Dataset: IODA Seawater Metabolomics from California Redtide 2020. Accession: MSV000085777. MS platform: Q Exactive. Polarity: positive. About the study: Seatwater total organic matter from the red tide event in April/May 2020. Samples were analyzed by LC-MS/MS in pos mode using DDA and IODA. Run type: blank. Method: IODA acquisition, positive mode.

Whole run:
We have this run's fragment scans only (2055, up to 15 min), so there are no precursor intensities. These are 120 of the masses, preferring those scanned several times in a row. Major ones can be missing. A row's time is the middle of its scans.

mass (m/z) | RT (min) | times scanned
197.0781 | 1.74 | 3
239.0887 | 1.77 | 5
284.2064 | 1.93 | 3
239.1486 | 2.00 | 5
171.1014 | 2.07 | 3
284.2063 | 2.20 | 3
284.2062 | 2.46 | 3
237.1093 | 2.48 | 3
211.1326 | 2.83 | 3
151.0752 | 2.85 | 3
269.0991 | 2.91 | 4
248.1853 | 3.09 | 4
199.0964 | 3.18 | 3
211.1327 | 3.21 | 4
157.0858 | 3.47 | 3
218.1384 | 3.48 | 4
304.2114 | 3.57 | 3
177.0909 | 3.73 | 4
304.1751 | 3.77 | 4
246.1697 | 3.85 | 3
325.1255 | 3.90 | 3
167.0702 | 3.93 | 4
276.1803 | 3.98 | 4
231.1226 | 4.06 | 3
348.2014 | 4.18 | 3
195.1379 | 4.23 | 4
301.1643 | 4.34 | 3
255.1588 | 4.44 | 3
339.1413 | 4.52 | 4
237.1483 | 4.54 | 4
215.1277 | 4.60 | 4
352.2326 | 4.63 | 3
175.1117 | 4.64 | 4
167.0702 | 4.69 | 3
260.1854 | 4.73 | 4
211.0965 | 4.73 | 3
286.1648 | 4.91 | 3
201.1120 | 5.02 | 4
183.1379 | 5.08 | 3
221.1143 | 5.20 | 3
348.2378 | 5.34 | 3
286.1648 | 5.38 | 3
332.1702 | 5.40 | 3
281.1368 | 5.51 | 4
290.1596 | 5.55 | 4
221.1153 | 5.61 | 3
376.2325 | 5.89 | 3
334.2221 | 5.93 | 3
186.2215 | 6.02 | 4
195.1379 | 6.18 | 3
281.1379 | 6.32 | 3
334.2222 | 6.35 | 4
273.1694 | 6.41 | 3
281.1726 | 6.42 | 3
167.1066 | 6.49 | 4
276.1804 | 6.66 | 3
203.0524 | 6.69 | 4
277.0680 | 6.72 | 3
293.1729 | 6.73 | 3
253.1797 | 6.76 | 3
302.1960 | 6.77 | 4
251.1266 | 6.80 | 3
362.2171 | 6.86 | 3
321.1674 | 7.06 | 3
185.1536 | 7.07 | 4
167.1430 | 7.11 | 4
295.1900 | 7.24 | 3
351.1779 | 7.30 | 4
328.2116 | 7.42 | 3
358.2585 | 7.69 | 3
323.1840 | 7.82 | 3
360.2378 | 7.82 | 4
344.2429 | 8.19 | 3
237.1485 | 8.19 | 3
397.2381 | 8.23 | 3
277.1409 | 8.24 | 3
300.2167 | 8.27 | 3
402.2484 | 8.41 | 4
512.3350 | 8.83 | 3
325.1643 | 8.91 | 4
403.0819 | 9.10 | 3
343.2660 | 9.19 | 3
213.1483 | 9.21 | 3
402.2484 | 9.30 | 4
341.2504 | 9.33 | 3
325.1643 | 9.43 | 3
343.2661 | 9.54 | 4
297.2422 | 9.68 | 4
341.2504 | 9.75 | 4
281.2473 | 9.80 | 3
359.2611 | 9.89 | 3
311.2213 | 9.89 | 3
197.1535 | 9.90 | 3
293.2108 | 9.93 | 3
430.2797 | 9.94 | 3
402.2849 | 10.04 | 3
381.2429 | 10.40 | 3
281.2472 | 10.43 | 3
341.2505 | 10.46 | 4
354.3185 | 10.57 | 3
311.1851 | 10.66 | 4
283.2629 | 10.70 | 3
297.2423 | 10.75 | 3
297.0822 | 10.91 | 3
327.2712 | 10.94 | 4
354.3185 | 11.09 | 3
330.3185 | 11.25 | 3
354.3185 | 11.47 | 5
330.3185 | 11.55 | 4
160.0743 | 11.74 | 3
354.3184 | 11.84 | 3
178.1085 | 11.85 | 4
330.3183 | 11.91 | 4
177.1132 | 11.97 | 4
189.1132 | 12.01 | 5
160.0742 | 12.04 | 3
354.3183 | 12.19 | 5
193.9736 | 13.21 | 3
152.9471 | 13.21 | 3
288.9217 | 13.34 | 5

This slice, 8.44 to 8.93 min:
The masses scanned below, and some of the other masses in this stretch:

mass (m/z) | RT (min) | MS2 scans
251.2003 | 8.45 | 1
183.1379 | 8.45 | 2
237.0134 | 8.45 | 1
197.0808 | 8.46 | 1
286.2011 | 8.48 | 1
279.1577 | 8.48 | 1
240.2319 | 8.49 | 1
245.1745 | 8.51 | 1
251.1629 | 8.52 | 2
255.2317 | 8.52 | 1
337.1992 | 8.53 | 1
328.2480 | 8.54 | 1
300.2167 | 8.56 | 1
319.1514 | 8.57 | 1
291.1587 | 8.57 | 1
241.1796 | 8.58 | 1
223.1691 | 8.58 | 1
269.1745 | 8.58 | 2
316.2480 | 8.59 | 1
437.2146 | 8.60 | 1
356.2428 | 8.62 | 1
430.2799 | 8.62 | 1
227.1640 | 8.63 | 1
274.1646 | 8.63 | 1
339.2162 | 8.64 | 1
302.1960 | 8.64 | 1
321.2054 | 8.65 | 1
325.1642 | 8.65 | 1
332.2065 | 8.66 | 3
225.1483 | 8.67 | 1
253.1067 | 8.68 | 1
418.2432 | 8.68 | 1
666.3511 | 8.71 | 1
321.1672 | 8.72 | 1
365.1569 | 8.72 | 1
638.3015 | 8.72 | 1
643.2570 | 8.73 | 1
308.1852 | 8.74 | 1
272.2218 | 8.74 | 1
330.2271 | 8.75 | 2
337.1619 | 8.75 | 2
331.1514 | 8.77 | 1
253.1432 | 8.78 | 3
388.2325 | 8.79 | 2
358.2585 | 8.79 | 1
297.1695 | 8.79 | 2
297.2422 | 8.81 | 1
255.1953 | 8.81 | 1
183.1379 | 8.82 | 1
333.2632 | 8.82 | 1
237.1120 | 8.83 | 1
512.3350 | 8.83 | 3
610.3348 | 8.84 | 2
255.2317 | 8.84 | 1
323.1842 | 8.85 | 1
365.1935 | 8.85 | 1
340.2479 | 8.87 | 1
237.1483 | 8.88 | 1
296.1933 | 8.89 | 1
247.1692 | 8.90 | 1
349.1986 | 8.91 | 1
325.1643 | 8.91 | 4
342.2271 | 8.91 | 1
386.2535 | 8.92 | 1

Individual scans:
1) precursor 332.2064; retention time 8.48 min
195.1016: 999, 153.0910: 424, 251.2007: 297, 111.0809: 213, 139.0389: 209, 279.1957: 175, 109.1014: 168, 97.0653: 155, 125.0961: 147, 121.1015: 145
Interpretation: Ion C16H30NO6+, likely [M+NH4]+ of C16H26O6; structure open.
Peaks:
- 97.0653 C6H9O+
- 109.1014 C8H13+
- 111.0809 C7H11O+
- 125.0961 C8H13O+
- 139.0389 C7H7O3+
- 153.0910 C9H13O2+

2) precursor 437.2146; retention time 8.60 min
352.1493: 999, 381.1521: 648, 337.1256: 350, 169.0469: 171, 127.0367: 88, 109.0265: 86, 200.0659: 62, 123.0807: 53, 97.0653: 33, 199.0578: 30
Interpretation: Ranked ion formulas (unconfirmed): C21H34NaO8+ 0.16. Precursor loses C4H8 to 381.1521.

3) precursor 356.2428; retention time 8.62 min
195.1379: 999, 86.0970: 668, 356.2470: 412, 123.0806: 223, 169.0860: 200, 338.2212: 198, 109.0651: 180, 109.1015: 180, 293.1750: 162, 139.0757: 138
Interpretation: Composition C19H34NO5+; not identified further.
Peaks:
- 109.0651 C7H9O+
- 109.1015 C8H13+
- 139.0757 C8H11O2+
- 169.0860 C9H13O3+
- 195.1379 C12H19O2+
- 293.1750 C17H25O4+
- 356.2470 C19H34NO5+ (precursor)

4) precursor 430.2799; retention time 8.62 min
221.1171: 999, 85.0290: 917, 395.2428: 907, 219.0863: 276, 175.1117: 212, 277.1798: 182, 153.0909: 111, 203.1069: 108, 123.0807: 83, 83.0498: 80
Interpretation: Composition C22H40NO7+; not identified further.
Peaks:
- 83.0498 C5H7O+
- 85.0290 C4H5O2+
- 153.0909 C9H13O2+
- 175.1117 C12H15O+
- 203.1069 C13H15O2+
- 219.0863 C9H15O6+
- 221.1171 C13H17O3+
- 395.2428 C22H35O6+

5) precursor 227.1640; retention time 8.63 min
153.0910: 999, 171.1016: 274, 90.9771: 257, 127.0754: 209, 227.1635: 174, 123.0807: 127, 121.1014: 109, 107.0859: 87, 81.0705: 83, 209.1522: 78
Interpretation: Composition C13H23O3+; not identified further.
Peaks:
- 81.0705 C6H9+
- 107.0859 C8H11+
- 127.0754 C7H11O2+
- 153.0910 C9H13O2+
- 171.1016 C9H15O3+
- 227.1635 C13H23O3+ (precursor)

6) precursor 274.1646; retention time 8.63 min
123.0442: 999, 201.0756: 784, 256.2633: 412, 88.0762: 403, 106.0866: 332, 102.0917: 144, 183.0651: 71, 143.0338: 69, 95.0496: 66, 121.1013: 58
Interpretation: Tentative composition C13H24NO5+.
Peaks:
- 95.0496 C6H7O+
- 123.0442 C7H7O2+
- 143.0338 C6H7O4+
- 201.0756 C9H13O5+

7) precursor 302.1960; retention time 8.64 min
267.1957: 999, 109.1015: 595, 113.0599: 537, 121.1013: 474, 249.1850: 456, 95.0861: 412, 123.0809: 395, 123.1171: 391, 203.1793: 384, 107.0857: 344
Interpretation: Tentative composition C15H28NO5+.
Peaks:
- 95.0861 C7H11+
- 107.0857 C8H11+
- 109.1015 C8H13+
- 113.0599 C6H9O2+
- 123.1171 C9H15+

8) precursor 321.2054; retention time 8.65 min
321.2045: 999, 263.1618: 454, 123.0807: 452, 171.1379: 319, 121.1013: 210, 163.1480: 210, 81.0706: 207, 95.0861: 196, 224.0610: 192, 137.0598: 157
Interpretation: Low-mass fragments fit 163.1480 C12H19+, 95.0861 C7H11+, 81.0706 C6H9+.

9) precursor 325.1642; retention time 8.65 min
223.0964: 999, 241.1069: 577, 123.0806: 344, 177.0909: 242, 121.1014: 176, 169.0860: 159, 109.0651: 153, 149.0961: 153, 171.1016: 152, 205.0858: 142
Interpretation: Ion C17H25O6+, likely [M+H]+ of C17H24O6; structure open.
Peaks:
- 109.0651 C7H9O+
- 149.0961 C10H13O+
- 169.0860 C9H13O3+
- 171.1016 C9H15O3+
- 177.0909 C11H13O2+
- 205.0858 C12H13O3+
- 223.0964 C12H15O4+
- 241.1069 C12H17O5+

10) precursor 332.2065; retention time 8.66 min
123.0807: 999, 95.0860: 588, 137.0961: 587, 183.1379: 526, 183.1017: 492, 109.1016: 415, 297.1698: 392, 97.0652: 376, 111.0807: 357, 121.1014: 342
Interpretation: Ion C16H30NO6+, likely [M+NH4]+ of C16H26O6; structure open.
Peaks:
- 95.0860 C7H11+
- 97.0652 C6H9O+
- 109.1016 C8H13+
- 111.0807 C7H11O+
- 183.1017 C10H15O3+
- 183.1379 C11H19O2+
- 297.1698 C16H25O5+

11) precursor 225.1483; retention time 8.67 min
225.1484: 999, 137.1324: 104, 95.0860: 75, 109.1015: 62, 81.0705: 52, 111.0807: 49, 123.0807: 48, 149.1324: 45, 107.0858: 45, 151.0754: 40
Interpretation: Composition C13H21O3+; not identified further.
Peaks:
- 81.0705 C6H9+
- 95.0860 C7H11+
- 107.0858 C8H11+
- 109.1015 C8H13+
- 111.0807 C7H11O+
- 137.1324 C10H17+
- 149.1324 C11H17+
- 151.0754 C9H11O2+
- 225.1484 C13H21O3+ (precursor)

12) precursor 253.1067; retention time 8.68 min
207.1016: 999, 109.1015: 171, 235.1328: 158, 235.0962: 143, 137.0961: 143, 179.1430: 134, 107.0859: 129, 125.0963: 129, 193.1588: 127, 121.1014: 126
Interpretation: Ion C13H17O5+, likely [M+H]+ of C13H16O5; structure open.
Peaks:
- 107.0859 C8H11+
- 109.1015 C8H13+
- 125.0963 C8H13O+
- 207.1016 C12H15O3+
- 235.0962 C13H15O4+

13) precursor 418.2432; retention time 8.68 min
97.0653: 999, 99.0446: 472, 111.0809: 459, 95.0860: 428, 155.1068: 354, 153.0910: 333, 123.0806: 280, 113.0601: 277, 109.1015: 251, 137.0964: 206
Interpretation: Ion C20H36NO8+, likely [M+NH4]+ of C20H32O8; structure open.
Peaks:
- 95.0860 C7H11+
- 97.0653 C6H9O+
- 99.0446 C5H7O2+
- 109.1015 C8H13+
- 111.0809 C7H11O+
- 113.0601 C6H9O2+
- 153.0910 C9H13O2+
- 155.1068 C9H15O2+

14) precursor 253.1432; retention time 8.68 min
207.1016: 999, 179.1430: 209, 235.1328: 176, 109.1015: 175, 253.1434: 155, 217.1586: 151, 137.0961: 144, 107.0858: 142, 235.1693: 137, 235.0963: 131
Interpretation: Composition C14H21O4+; not identified further.
Peaks:
- 107.0858 C8H11+
- 109.1015 C8H13+
- 179.1430 C12H19O+
- 207.1016 C12H15O3+
- 235.1328 C14H19O3+
- 253.1434 C14H21O4+ (precursor)

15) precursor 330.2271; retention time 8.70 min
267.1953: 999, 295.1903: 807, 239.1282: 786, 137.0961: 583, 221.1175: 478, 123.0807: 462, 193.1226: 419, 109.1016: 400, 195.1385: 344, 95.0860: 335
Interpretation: Ion C17H32NO5+, likely [M+NH4]+ of C17H28O5; structure open.
Peaks:
- 95.0860 C7H11+
- 109.1016 C8H13+
- 195.1385 C12H19O2+
- 267.1953 C16H27O3+
- 295.1903 C17H27O4+

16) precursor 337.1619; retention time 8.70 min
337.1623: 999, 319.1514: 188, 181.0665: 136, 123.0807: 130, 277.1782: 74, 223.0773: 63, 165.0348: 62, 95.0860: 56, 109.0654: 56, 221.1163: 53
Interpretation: Ion C16H26NaO6+, likely [M+Na]+ of C16H26O6; structure open.
Peaks:
- 95.0860 C7H11+
- 109.0654 C7H9O+
- 221.1163 C11H18NaO3+
- 319.1514 C16H24NaO5+
- 337.1623 C16H26NaO6+ (precursor)

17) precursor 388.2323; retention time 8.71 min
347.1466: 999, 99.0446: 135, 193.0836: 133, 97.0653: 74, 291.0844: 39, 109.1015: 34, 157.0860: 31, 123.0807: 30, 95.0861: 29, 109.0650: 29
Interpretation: Tentative composition C19H34NO7+. Some main peaks are unassigned, so the spectrum may be mixed.

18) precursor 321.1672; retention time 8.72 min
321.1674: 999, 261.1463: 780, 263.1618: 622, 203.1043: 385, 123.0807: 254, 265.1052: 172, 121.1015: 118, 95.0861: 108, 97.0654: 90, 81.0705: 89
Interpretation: Ion C16H26NaO5+, likely [M+Na]+ of C16H26O5; structure open.
Ranked candidates for C16H26O5 [M+Na]+:
- CC1CCC2(C)C(C)C(O)OC3OC4(C)CCC1C32OO4 0.19
- CC1CCC2C(C)C(=O)OC3OC(C)(C)CCC1C32OO 0.06
- Artemether, COC1OC2OC3(C)CCC4C(C)CCC(C1C)C24OO3 0.04
- dibutyl 7-oxabicyclo[4.1.0]heptane-1,6-dicarboxylate, CCCCOC(=O)C12CCCCC1(C(=O)OCCCC)O2 0.03
- none of these 0.68
Peaks:
- 81.0705 C6H9+
- 95.0861 C7H11+
- 97.0654 C6H9O+
- 203.1043 C11H16NaO2+
- 261.1463 C14H22NaO3+
- 263.1618 C14H24NaO3+
- 265.1052 C12H18NaO5+
- 321.1674 C16H26NaO5+ (precursor)

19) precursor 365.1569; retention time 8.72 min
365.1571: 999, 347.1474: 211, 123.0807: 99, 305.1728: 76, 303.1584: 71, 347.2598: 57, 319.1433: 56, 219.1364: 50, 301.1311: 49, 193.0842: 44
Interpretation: Ion C17H26NaO7+, likely [M+Na]+ of C17H26O7; structure open.
Peaks:
- 193.0842 C9H14NaO3+
- 219.1364 C12H20NaO2+
- 303.1584 C16H24NaO4+
- 347.1474 C17H24NaO6+
- 365.1571 C17H26NaO7+ (precursor)

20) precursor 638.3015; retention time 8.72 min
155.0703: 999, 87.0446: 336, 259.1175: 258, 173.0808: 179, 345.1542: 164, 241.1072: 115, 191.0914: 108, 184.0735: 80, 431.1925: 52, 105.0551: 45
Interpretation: Likely CC(O)CC(=O)OC(C)CC(=O)OC(C)CC(=O)OC(C)CC(=O)OC(C)CC(=O)OC(C)CC(=O)OC(C)CC(=O)O (C28H44O15, [M+NH4]+). Likely class: Carboxylic acids and derivatives.
Ranked candidates for C28H44O15 [M+NH4]+:
- CC(O)CC(=O)OC(C)CC(=O)OC(C)CC(=O)OC(C)CC(=O)OC(C)CC(=O)OC(C)CC(=O)OC(C)CC(=O)O 0.75
- none of these 0.25
Peaks:
- 87.0446 C4H7O2+
- 105.0551 C4H9O3+
- 155.0703 C8H11O3+
- 173.0808 C8H13O4+
- 191.0914 C8H15O5+
- 241.1072 C12H17O5+
- 259.1175 C12H19O6+
- 345.1542 C16H25O8+
- 431.1925 C20H31O10+

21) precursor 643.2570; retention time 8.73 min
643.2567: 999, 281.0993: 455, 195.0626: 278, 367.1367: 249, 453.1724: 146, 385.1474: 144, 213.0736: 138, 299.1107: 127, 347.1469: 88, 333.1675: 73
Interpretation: Appears at about the same time as scan 20, and together they fit one molecule, C28H44O15, as [M+NH4]+ there and [M+Na]+ here. Likely CC(O)CC(=O)OC(C)CC(=O)OC(C)CC(=O)OC(C)CC(=O)OC(C)CC(=O)OC(C)CC(=O)OC(C)CC(=O)O (C28H44O15, [M+Na]+). Likely class: Carboxylic acids and derivatives.
Ranked candidates for C28H44O15 [M+Na]+:
- CC(O)CC(=O)OC(C)CC(=O)OC(C)CC(=O)OC(C)CC(=O)OC(C)CC(=O)OC(C)CC(=O)OC(C)CC(=O)O 0.79
- none of these 0.21
Peaks:
- 195.0626 C8H12NaO4+
- 213.0736 C8H14NaO5+
- 281.0993 C12H18NaO6+
- 299.1107 C12H20NaO7+
- 333.1675 C17H26NaO5+
- 347.1469 C17H24NaO6+
- 367.1367 C16H24NaO8+
- 385.1474 C16H26NaO9+
- 643.2567 C28H44NaO15+ (precursor)

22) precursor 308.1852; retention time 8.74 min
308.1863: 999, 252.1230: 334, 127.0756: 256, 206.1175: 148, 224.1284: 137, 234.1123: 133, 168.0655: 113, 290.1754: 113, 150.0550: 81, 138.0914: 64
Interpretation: Ion C17H26NO4+, likely [M+H]+ of C17H25NO4; structure open.
Peaks:
- 127.0756 C7H11O2+
- 138.0914 C8H12NO+
- 150.0550 C8H8NO2+
- 168.0655 C8H10NO3+
- 206.1175 C12H16NO2+
- 224.1284 C12H18NO3+
- 234.1123 C13H16NO3+
- 252.1230 C13H18NO4+
- 290.1754 C17H24NO3+
- 308.1863 C17H26NO4+ (precursor)

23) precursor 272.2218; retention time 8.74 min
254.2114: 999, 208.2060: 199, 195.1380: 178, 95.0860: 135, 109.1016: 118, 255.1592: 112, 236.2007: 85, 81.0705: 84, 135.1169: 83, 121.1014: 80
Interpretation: Ion C15H30NO3+, likely [M+H]+ of C15H29NO3; structure open.
Ranked candidates for C15H29NO3 [M+H]+:
- 15-amino-15-oxopentadecanoic acid, NC(=O)CCCCCCCCCCCCCC(=O)O (in silico) 0.16
- none of these 0.84
Peaks:
- 81.0705 C6H9+
- 95.0860 C7H11+
- 109.1016 C8H13+
- 135.1169 C10H15+
- 195.1380 C12H19O2+
- 208.2060 C14H26N+
- 236.2007 C15H26NO+
- 254.2114 C15H28NO2+

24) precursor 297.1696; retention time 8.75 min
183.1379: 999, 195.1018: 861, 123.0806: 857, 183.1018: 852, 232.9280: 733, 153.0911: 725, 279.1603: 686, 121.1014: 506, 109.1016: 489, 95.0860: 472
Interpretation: Composition C16H25O5+; not identified further.
Peaks:
- 95.0860 C7H11+
- 109.1016 C8H13+
- 153.0911 C9H13O2+
- 183.1018 C10H15O3+
- 183.1379 C11H19O2+
- 195.1018 C11H15O3+
- 279.1603 C16H23O4+

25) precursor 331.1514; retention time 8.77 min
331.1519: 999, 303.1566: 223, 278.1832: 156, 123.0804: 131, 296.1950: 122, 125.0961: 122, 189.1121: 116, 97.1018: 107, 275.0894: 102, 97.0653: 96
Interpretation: Ion C17H24NaO5+, likely [M+Na]+ of C17H24O5; structure open.
Peaks:
- 97.0653 C6H9O+
- 97.1018 C7H13+
- 125.0961 C8H13O+
- 189.1121 C9H17O4+
- 275.0894 C13H16NaO5+
- 303.1566 C16H24NaO4+
- 331.1519 C17H24NaO5+ (precursor)

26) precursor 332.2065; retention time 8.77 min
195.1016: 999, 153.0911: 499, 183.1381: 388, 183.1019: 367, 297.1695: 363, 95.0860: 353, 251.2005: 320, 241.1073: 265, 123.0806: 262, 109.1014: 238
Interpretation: Ion C16H30NO6+, likely [M+NH4]+ of C16H26O6; structure open.
Peaks:
- 95.0860 C7H11+
- 109.1014 C8H13+
- 153.0911 C9H13O2+
- 183.1019 C10H15O3+
- 183.1381 C11H19O2+
- 297.1695 C16H25O5+

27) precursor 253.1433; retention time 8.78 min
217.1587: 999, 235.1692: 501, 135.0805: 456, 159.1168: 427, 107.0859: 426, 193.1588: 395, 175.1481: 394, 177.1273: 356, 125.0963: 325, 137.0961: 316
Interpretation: Composition C14H21O4+; not identified further.
Peaks:
- 107.0859 C8H11+
- 125.0963 C8H13O+
- 159.1168 C12H15+
- 175.1481 C13H19+
- 177.1273 C12H17O+

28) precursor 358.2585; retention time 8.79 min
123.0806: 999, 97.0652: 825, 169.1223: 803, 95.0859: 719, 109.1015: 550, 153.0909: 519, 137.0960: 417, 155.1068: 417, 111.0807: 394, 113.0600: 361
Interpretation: Ion C19H36NO5+, likely [M+NH4]+ of C19H32O5; structure open.
Peaks:
- 95.0859 C7H11+
- 97.0652 C6H9O+
- 109.1015 C8H13+
- 111.0807 C7H11O+
- 113.0600 C6H9O2+
- 153.0909 C9H13O2+
- 155.1068 C9H15O2+
- 169.1223 C10H17O2+

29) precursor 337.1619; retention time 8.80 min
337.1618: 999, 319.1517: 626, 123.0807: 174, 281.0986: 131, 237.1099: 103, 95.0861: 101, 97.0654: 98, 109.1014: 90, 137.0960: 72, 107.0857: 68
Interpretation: Ion C16H26NaO6+, likely [M+Na]+ of C16H26O6; structure open.
Peaks:
- 95.0861 C7H11+
- 97.0654 C6H9O+
- 107.0857 C8H11+
- 109.1014 C8H13+
- 237.1099 C11H18NaO4+
- 319.1517 C16H24NaO5+
- 337.1618 C16H26NaO6+ (precursor)

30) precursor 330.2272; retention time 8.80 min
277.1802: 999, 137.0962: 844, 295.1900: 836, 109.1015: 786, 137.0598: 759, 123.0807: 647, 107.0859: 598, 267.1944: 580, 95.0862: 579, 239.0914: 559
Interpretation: Ion C17H32NO5+, likely [M+NH4]+ of C17H28O5; structure open.
Peaks:
- 95.0862 C7H11+
- 107.0859 C8H11+
- 109.1015 C8H13+
- 137.0598 C8H9O2+
- 277.1802 C17H25O3+

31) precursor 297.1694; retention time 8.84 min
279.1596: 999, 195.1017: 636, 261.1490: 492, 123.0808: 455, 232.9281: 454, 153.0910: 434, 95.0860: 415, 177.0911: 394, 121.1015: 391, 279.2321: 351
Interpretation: Composition C16H25O5+; not identified further.
Peaks:
- 95.0860 C7H11+
- 153.0910 C9H13O2+
- 177.0911 C11H13O2+
- 195.1017 C11H15O3+
- 261.1490 C16H21O3+
- 279.1596 C16H23O4+

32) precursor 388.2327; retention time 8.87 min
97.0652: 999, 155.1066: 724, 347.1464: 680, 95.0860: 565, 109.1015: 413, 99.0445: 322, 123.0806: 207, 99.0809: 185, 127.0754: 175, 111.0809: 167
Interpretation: Tentative composition C19H34NO7+.
Peaks:
- 95.0860 C7H11+
- 97.0652 C6H9O+
- 99.0445 C5H7O2+
- 99.0809 C6H11O+
- 109.1015 C8H13+
- 111.0809 C7H11O+
- 127.0754 C7H11O2+
- 155.1066 C9H15O2+

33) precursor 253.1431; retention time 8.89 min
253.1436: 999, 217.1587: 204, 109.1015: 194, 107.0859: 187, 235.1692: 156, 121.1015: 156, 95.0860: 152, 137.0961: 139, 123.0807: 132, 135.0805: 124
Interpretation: Composition C14H21O4+; not identified further.
Peaks:
- 95.0860 C7H11+
- 107.0859 C8H11+
- 109.1015 C8H13+
- 253.1436 C14H21O4+ (precursor)

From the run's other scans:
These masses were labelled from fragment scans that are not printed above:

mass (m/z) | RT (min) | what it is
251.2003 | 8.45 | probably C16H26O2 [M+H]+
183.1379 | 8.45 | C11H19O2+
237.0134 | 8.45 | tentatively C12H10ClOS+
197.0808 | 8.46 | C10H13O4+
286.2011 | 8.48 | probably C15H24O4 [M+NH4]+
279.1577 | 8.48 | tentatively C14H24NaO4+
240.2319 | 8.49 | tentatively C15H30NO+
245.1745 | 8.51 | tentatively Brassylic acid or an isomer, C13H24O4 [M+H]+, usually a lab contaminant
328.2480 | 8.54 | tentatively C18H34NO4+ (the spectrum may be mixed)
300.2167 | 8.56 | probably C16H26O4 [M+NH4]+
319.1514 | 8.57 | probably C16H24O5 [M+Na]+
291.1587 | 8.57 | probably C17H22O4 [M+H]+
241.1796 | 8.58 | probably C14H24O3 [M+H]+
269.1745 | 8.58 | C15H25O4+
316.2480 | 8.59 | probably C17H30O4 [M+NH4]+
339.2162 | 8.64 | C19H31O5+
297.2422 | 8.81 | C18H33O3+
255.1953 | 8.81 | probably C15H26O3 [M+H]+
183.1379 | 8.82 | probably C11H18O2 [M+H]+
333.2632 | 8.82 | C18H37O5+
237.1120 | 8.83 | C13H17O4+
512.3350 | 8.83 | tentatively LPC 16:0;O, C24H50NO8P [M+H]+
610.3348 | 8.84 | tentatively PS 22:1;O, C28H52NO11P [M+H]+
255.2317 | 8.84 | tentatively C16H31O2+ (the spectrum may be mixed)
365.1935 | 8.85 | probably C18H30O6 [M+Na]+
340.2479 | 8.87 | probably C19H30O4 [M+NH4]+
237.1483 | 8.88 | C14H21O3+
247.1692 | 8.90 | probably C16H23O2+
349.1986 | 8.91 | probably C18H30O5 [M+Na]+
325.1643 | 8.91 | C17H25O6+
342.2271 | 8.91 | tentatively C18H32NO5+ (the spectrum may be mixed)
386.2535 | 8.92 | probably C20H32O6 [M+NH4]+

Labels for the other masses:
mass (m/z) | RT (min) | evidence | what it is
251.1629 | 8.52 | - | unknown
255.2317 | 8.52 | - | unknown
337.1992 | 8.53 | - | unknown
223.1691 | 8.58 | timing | probably [M+H-H2O]+ of the molecule that gives 241.1796 (C14H24O3)
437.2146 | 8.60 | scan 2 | unknown
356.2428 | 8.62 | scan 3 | C19H34NO5+
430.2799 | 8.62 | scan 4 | C22H40NO7+
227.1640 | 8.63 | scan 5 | C13H23O3+
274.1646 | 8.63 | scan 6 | tentatively C13H24NO5+
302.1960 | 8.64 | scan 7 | tentatively C15H28NO5+
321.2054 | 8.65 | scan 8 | unknown
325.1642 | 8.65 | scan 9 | probably C17H24O6 [M+H]+
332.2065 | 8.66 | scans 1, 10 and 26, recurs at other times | probably C16H26O6 [M+NH4]+ (perhaps background, or a peak's tail)
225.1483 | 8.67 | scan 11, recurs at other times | C13H21O3+ (perhaps background, or a peak's tail)
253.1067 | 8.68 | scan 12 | probably C13H16O5 [M+H]+
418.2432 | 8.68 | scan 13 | probably C20H32O8 [M+NH4]+
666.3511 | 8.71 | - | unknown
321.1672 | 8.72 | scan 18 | probably C16H26O5 [M+Na]+
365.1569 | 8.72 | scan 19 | probably C17H26O7 [M+Na]+
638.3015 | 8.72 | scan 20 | likely CC(O)CC(=O)OC(C)CC(=O)OC(C)CC(=O)OC(C)CC(=O)OC(C)CC(=O)OC(C)CC(=O)OC(C)CC(=O)O, C28H44O15 [M+NH4]+, usually a lab contaminant
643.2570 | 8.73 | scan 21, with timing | probably [M+Na]+ of the molecule that gives 638.3015 (C28H44O15), usually a lab contaminant
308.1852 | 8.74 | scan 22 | probably C17H25NO4 [M+H]+
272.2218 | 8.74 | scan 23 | probably C15H29NO3 [M+H]+
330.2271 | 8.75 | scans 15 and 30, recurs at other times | probably C17H28O5 [M+NH4]+ (perhaps background, or a peak's tail)
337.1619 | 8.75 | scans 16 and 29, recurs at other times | probably C16H26O6 [M+Na]+ (perhaps background, or a peak's tail)
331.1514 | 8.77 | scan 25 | probably C17H24O5 [M+Na]+
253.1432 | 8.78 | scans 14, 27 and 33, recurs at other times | C14H21O4+ (perhaps background, or a peak's tail)
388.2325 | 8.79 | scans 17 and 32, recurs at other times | tentatively C19H34NO7+ (the spectrum may be mixed) (perhaps background, or a peak's tail)
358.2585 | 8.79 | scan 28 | probably C19H32O5 [M+NH4]+
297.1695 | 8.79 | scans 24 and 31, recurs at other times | C16H25O5+ (perhaps background, or a peak's tail)
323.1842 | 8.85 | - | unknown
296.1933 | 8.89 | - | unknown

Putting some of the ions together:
- At 8.58 min, 2 masses probably come from one molecule, C14H24O3: 241.1796 [M+H]+ and 223.1691 [M+H-H2O]+.
- At 8.72 min, 2 masses probably come from one molecule, likely CC(O)CC(=O)OC(C)CC(=O)OC(C)CC(=O)OC(C)CC(=O)OC(C)CC(=O)OC(C)CC(=O)OC(C)CC(=O)O (C28H44O15), usually a lab contaminant: 638.3015 [M+NH4]+ and 643.2570 [M+Na]+.